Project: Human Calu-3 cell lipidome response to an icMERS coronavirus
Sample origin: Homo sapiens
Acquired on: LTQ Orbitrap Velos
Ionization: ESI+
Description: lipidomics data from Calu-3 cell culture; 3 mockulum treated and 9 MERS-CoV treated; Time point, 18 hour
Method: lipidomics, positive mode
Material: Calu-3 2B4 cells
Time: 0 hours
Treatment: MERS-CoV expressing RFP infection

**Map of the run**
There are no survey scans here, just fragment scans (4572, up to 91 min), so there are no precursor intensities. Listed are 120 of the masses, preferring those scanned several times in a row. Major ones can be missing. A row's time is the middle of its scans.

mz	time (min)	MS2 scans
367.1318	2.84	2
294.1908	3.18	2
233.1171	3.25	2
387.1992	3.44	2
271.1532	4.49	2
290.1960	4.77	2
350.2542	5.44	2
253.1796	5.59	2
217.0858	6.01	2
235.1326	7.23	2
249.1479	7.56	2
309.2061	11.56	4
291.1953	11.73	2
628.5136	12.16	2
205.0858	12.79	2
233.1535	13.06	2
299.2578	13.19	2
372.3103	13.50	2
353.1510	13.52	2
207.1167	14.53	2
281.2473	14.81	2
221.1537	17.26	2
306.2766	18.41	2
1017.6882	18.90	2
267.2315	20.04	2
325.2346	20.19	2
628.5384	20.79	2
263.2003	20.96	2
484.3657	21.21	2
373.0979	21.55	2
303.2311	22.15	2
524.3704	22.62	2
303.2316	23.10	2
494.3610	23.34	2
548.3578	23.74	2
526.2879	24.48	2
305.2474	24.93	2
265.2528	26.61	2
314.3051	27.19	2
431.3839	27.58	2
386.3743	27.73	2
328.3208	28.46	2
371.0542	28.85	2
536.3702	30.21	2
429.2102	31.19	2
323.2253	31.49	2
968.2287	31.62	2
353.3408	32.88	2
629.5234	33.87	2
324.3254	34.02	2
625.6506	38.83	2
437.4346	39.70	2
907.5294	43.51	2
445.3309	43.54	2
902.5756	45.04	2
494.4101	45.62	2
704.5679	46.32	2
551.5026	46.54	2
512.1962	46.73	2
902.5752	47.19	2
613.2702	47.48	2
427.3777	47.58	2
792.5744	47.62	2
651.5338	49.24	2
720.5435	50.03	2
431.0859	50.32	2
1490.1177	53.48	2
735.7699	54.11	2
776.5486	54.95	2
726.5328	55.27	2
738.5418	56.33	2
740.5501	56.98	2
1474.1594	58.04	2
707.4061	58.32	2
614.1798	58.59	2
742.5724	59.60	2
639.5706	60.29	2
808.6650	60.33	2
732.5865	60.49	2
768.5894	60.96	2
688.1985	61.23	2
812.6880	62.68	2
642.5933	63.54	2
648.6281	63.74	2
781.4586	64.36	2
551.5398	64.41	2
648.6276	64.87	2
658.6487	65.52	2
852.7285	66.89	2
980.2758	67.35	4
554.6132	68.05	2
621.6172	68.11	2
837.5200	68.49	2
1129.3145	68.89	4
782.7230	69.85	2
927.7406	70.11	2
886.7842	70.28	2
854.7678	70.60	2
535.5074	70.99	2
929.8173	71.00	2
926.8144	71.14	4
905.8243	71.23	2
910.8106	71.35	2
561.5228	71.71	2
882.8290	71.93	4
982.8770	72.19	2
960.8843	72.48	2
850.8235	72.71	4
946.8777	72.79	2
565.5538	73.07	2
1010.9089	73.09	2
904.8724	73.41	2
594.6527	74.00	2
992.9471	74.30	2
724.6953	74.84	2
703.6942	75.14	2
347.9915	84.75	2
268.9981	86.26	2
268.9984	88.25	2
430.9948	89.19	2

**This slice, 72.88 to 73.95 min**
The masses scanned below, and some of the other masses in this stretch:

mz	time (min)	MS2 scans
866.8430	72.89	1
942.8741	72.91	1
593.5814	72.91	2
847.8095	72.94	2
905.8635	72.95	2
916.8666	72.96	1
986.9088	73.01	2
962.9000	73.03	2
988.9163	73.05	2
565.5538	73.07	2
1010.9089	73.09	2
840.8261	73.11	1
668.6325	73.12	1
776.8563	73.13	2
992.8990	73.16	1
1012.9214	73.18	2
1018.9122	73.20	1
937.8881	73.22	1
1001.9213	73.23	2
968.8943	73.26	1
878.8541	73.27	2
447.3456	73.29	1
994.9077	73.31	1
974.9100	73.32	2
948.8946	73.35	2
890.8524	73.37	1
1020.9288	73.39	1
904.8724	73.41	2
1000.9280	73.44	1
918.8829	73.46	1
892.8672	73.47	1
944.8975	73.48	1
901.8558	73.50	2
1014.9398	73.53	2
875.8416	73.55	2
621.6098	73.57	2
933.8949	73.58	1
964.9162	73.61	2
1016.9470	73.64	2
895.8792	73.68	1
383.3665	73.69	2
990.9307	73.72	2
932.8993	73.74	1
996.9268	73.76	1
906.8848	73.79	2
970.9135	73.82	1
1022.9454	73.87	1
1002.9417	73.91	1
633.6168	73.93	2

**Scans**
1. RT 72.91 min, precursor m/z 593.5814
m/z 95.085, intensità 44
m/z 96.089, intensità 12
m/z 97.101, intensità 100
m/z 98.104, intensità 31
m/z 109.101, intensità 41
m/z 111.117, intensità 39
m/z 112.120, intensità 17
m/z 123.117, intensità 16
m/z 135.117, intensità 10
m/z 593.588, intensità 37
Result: Small ions: 135.117 C10H15+, 123.117 C9H15+, 111.117 C8H15+, 109.101 C8H13+, 97.101 C7H13+, 95.085 C7H11+. No confident formula. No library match.

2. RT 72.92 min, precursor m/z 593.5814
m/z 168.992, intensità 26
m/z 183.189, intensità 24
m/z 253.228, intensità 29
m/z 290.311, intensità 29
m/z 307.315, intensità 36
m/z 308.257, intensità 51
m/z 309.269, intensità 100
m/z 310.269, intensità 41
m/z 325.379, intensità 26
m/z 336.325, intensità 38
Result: No confident formula. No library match.

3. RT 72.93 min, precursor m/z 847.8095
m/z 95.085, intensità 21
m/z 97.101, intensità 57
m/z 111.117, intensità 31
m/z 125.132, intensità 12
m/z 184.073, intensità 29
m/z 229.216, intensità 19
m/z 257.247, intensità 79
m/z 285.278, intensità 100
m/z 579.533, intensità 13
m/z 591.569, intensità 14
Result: Best ion formula, uncertain: C55H107O5+.
Assigned peaks: 591.569 = C39H75O3+; 579.533 = C37H71O4+; 285.278 = C18H37O2+; 257.247 = C16H33O2+; 229.216 = C14H29O2+; 125.132 = C9H17+; 111.117 = C8H15+; 97.101 = C7H13+; 95.085 = C7H11+

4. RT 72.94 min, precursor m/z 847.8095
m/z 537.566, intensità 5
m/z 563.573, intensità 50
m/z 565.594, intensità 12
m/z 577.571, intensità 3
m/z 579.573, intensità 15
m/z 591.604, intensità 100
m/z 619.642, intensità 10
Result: Best ion formula, uncertain: C55H107O5+. A better scan would help confirm this.

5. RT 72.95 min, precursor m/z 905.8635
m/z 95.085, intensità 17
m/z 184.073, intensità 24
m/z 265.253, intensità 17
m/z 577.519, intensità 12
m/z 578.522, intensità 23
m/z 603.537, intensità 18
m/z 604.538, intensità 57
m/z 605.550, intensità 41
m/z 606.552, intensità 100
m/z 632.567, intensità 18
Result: Best ion formula, uncertain: C57H113N2O5+. Another ion of the same compound would help confirm this.

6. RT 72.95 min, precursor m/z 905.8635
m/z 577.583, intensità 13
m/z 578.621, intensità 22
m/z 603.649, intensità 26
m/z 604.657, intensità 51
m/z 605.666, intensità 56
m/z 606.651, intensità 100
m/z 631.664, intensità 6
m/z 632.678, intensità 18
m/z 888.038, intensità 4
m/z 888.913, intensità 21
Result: Best ion formula, uncertain: C57H113N2O5+. Another ion of the same compound would help confirm this.

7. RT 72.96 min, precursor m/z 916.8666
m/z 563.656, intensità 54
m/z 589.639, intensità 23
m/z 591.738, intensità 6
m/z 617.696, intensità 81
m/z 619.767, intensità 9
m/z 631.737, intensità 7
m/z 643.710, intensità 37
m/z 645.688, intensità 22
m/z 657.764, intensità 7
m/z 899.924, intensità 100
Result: Best ion formula, uncertain: C59H114NO5+. A better scan would help confirm this.

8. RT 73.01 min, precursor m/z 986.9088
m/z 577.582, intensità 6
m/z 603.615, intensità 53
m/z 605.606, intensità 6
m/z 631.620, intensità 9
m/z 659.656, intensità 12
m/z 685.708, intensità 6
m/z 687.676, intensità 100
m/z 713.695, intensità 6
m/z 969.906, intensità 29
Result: Ion formula C63H120NO6+; adduct and structure open. A better scan would help confirm this.

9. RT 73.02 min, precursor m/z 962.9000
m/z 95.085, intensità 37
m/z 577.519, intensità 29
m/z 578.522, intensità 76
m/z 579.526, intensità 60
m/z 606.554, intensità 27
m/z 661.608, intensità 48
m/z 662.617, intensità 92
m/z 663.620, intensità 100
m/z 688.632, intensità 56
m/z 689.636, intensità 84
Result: Best ion formula, uncertain: C61H118NO6+. What was isolated is the M+2 isotope of that ion.

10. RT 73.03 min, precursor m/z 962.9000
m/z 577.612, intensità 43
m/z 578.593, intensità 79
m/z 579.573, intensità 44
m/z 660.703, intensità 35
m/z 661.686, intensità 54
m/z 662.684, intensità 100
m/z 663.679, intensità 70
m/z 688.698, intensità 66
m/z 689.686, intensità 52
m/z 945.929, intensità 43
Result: Best ion formula, uncertain: C61H118NO6+. What was isolated is the M+2 isotope of that ion.

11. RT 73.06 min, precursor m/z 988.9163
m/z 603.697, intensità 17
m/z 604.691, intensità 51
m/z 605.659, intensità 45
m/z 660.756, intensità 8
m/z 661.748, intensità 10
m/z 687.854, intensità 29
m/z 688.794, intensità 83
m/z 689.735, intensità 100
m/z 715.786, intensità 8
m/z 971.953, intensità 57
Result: Best ion formula, uncertain: C63H120NO6+. What was isolated is the M+2 isotope of that ion.

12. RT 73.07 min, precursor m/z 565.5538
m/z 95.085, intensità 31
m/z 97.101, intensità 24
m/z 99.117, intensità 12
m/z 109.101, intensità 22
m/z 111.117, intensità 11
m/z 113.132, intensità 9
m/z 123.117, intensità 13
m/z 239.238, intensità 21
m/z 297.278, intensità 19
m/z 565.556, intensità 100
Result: Candidate ion formulas, none certain: C37H73O3+, score 0.82. Top candidate: [M+H]+ of C37H72O3. Under C37H73O3+: fragments: 297.278 C19H37O2+, 239.238 C16H31O+, 123.117 C9H15+, 113.132 C8H17+, 111.117 C8H15+, 109.101 C8H13+, 99.117 C7H15+, 97.101 C7H13+, 95.085 C7H11+. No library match.

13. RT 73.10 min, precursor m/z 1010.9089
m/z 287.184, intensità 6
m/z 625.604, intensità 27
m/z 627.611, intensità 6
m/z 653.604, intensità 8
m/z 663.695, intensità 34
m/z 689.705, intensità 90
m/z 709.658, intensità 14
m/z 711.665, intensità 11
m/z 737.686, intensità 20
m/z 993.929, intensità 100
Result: Best ion formula, uncertain: C65H120NO6+.

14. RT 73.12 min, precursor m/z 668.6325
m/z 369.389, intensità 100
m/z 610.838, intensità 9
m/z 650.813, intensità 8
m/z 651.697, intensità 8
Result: Best ion formula, uncertain: C45H82NO2+. A better scan would help confirm this. Much of the strong signal is not assigned to this ion.

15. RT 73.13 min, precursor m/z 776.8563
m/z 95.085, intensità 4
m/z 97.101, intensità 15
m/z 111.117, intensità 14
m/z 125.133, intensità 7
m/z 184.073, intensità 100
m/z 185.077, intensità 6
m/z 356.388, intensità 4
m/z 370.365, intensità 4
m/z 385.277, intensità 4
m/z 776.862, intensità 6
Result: Small ions: 125.133 C9H17+, 111.117 C8H15+, 97.101 C7H13+. No confident formula. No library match.

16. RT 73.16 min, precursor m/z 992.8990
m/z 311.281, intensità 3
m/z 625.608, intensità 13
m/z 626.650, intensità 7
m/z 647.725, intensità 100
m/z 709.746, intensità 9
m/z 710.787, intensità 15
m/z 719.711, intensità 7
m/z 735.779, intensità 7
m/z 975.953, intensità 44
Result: Best ion formula, uncertain: C65H118NO5+. A better scan would help confirm this.

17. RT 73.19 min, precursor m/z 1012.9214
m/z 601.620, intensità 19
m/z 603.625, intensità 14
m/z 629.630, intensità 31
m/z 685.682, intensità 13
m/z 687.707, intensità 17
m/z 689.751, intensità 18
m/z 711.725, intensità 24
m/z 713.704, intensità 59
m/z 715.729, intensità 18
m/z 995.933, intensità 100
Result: Ion formula C65H122NO6+; adduct and structure open. A better scan would help confirm this.

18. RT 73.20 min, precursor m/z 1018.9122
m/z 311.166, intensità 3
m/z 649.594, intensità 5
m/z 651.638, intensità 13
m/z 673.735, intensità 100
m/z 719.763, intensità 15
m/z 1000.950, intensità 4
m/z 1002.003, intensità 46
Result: Best ion formula, uncertain: C67H120NO5+. A better scan would help confirm this.

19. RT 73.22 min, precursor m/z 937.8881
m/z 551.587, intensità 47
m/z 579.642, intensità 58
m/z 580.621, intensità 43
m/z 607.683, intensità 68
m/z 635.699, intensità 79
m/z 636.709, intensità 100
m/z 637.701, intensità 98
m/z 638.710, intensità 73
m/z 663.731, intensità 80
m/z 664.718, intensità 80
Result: Best ion formula, uncertain: C58H117N2O6+. Another ion of the same compound would help confirm this.

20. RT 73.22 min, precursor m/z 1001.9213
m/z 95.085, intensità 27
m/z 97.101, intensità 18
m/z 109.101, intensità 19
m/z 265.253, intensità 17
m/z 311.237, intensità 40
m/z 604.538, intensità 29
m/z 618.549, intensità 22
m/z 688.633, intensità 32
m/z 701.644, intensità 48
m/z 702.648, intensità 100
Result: Small ions: 109.101 C8H13+, 97.101 C7H13+, 95.085 C7H11+. No confident formula. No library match.

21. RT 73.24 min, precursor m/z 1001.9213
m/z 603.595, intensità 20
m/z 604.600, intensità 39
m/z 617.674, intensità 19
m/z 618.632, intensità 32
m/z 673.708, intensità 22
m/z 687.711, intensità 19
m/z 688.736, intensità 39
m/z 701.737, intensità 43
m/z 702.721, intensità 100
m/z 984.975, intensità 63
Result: Best ion formula, uncertain: C63H121N2O6+. Another ion of the same compound would help confirm this.

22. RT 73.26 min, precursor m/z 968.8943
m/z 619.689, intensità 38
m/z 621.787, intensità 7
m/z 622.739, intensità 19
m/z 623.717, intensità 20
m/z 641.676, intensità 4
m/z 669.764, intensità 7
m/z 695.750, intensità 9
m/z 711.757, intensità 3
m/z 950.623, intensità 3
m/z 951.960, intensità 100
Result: Best ion formula, uncertain: C63H118NO5+. A better scan would help confirm this. Much of the strong signal is not assigned to this ion.

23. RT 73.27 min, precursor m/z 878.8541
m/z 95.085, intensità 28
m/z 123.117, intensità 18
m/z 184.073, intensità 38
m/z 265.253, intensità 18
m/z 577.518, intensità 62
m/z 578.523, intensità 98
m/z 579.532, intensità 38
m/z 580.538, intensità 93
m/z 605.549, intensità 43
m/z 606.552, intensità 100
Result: Small ions: 123.117 C9H15+, 95.085 C7H11+. No confident formula. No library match.

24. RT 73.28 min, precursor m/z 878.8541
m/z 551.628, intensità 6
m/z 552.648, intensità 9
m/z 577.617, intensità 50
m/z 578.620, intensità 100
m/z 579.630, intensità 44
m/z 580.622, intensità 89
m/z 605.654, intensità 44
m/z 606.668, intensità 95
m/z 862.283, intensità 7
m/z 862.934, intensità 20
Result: Best ion formula, uncertain: C56H112NO5+. A better scan would help confirm this.

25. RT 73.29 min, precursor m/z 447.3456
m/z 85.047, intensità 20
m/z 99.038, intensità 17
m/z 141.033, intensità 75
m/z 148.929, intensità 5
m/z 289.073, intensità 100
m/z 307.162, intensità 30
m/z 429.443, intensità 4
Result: Best ion formula, uncertain: C28H47O4+. A better scan would help confirm this. Much of the strong signal is not assigned to this ion.

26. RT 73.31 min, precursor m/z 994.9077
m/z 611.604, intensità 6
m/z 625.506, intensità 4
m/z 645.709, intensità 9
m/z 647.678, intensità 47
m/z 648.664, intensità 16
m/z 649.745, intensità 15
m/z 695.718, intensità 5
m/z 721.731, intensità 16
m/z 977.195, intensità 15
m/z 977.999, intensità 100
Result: Best ion formula, uncertain: C65H118NO5+. What was isolated is the M+2 isotope of that ion.

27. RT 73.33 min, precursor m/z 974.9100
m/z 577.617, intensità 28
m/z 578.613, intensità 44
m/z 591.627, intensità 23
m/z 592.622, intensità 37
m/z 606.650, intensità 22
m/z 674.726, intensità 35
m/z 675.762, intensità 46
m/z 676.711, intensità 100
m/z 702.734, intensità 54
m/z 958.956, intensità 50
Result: Best ion formula, uncertain: C62H120NO6+.

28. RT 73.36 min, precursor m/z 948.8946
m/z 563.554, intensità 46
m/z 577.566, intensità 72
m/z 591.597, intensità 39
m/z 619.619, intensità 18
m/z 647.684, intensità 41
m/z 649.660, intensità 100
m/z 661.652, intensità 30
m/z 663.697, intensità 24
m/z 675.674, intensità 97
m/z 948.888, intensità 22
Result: Best ion formula, uncertain: C60H118NO6+.

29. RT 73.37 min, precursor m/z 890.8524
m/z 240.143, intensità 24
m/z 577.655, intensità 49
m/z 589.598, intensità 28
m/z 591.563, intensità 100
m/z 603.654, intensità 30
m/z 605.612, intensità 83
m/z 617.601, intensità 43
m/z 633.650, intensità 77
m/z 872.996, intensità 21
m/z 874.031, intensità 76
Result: Best ion formula, uncertain: C57H112NO5+.

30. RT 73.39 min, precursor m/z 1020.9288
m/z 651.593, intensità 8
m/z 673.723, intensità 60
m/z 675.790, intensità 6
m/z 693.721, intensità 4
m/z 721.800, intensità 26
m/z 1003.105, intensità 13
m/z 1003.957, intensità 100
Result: Best ion formula, uncertain: C67H122NO5+. A better scan would help confirm this.

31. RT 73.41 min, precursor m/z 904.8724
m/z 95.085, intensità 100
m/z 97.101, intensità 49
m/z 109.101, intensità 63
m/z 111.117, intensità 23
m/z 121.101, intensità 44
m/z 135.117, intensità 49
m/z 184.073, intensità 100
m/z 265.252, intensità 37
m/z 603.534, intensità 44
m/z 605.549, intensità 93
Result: Small ions: 135.117 C10H15+, 121.101 C9H13+, 111.117 C8H15+, 109.101 C8H13+, 97.101 C7H13+, 95.085 C7H11+. No confident formula. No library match.

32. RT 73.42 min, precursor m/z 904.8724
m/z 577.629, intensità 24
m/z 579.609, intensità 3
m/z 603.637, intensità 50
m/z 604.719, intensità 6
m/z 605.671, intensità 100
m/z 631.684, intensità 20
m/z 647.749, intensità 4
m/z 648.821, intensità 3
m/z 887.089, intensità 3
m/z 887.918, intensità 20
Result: Best ion formula, uncertain: C58H114NO5+. A better scan would help confirm this.

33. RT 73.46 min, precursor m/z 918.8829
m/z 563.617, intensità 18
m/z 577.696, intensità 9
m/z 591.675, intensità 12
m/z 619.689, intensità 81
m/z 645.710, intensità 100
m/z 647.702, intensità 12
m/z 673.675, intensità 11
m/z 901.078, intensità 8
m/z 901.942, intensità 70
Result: Best ion formula, uncertain: C59H116NO5+. A better scan would help confirm this.

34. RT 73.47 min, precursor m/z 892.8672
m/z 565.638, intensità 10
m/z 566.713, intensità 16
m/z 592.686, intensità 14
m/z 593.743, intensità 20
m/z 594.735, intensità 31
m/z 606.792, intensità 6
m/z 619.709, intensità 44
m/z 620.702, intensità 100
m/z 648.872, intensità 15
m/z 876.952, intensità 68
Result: Best ion formula, uncertain: C57H114NO5+.

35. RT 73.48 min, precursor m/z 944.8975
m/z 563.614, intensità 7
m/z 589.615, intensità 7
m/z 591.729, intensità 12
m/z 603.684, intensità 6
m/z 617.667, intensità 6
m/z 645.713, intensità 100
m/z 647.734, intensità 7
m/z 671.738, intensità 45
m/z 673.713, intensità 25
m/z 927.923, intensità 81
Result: Best ion formula, uncertain: C61H118NO5+. A better scan would help confirm this.

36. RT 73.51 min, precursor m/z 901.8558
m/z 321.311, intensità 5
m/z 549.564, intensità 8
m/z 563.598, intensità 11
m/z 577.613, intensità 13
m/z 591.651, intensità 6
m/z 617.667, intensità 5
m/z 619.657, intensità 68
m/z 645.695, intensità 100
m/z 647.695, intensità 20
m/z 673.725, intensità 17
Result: Ion formula C59H113O5+; adduct and structure open. A better scan would help confirm this.

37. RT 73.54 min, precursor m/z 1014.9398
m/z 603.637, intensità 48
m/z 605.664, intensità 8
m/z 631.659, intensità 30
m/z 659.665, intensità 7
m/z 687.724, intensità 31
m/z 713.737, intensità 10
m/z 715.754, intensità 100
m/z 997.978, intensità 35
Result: Ion formula C65H124NO6+; adduct and structure open. Confidence 0.97. Class: Glycerolipids. A better scan would help confirm this.

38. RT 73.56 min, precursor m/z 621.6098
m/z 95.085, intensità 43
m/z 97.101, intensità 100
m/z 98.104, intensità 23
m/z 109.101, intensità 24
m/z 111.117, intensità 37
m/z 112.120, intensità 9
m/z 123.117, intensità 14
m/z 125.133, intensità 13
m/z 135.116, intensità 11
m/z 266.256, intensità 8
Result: Small ions: 135.116 C10H15+, 125.133 C9H17+, 123.117 C9H15+, 111.117 C8H15+, 109.101 C8H13+, 97.101 C7H13+, 95.085 C7H11+. Candidate ion formulas, none certain: C43H77N2+, score 0.12. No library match.

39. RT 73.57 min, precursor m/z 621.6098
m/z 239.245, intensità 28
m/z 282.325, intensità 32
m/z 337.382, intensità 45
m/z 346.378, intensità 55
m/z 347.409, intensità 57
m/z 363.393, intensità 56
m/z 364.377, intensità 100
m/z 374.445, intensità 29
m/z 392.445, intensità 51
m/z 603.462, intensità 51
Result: No confident formula. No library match.

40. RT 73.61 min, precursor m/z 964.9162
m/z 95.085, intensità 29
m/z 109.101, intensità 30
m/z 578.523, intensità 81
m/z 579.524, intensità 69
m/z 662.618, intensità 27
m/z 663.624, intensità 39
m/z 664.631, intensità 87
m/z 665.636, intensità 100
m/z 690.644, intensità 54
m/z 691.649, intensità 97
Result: Best ion formula, uncertain: C61H120NO6+. What was isolated is the M+2 isotope of that ion.

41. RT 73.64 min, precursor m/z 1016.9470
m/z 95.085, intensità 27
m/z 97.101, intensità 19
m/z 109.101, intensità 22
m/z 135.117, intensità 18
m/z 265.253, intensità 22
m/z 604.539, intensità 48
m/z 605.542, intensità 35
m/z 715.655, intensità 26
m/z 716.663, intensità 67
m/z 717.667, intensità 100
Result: Best ion formula, uncertain: C65H124NO6+. What was isolated is the M+2 isotope of that ion.

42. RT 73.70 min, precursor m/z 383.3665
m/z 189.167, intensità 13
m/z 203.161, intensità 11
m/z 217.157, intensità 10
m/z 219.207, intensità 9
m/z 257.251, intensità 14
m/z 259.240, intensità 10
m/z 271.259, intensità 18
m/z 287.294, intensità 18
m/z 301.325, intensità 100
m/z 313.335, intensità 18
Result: Ion formula C28H47+; adduct and structure open. A better scan would help confirm this. Much of the strong signal is not assigned to this ion.

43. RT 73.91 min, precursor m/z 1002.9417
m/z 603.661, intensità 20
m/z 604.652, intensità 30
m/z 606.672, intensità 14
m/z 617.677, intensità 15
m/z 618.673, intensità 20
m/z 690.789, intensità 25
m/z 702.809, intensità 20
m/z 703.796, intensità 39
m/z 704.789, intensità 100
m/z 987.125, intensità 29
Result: Best ion formula, uncertain: C64H124NO6+.

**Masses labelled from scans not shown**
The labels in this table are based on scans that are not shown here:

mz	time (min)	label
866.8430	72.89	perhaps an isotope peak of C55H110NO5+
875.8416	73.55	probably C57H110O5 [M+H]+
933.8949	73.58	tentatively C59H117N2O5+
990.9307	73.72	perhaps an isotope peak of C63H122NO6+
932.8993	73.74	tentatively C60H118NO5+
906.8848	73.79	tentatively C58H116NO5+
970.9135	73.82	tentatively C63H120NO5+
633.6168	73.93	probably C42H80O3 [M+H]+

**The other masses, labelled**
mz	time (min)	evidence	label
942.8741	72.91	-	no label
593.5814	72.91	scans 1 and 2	no label
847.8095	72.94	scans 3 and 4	tentatively C55H107O5+
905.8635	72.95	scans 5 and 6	tentatively C57H113N2O5+
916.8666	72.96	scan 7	tentatively C59H114NO5+
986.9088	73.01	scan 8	probably C63H120NO6+
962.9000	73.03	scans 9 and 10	perhaps an isotope peak of C61H118NO6+
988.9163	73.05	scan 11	perhaps an isotope peak of C63H120NO6+
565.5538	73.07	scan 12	no label
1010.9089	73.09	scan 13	tentatively C65H120NO6+
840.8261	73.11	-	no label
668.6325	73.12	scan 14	tentatively C45H82NO2+ (the spectrum may be mixed)
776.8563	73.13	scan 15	no label
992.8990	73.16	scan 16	tentatively C65H118NO5+
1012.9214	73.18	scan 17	probably C65H122NO6+
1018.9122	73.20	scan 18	tentatively C67H120NO5+
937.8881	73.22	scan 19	tentatively C58H117N2O6+
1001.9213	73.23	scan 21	tentatively C63H121N2O6+
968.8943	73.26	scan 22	tentatively C63H118NO5+ (the spectrum may be mixed)
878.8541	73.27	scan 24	tentatively C56H112NO5+
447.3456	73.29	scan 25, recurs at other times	tentatively C28H47O4+ (the spectrum may be mixed) (perhaps background, or a peak's tail)
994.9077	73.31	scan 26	perhaps an isotope peak of C65H118NO5+
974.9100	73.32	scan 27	tentatively C62H120NO6+
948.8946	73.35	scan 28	tentatively C60H118NO6+
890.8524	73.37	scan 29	tentatively C57H112NO5+
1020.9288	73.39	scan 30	tentatively C67H122NO5+
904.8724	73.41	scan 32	tentatively C58H114NO5+
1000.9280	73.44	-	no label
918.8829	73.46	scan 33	tentatively C59H116NO5+
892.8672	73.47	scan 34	tentatively C57H114NO5+
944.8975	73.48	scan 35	tentatively C61H118NO5+
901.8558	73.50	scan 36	probably C59H113O5+
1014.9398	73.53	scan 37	probably C65H124NO6+
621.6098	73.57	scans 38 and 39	no label
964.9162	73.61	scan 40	perhaps an isotope peak of C61H120NO6+
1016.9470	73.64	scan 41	perhaps an isotope peak of C65H124NO6+
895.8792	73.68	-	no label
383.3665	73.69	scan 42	probably C28H47+ (the spectrum may be mixed)
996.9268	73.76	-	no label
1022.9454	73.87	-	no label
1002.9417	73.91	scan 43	tentatively C64H124NO6+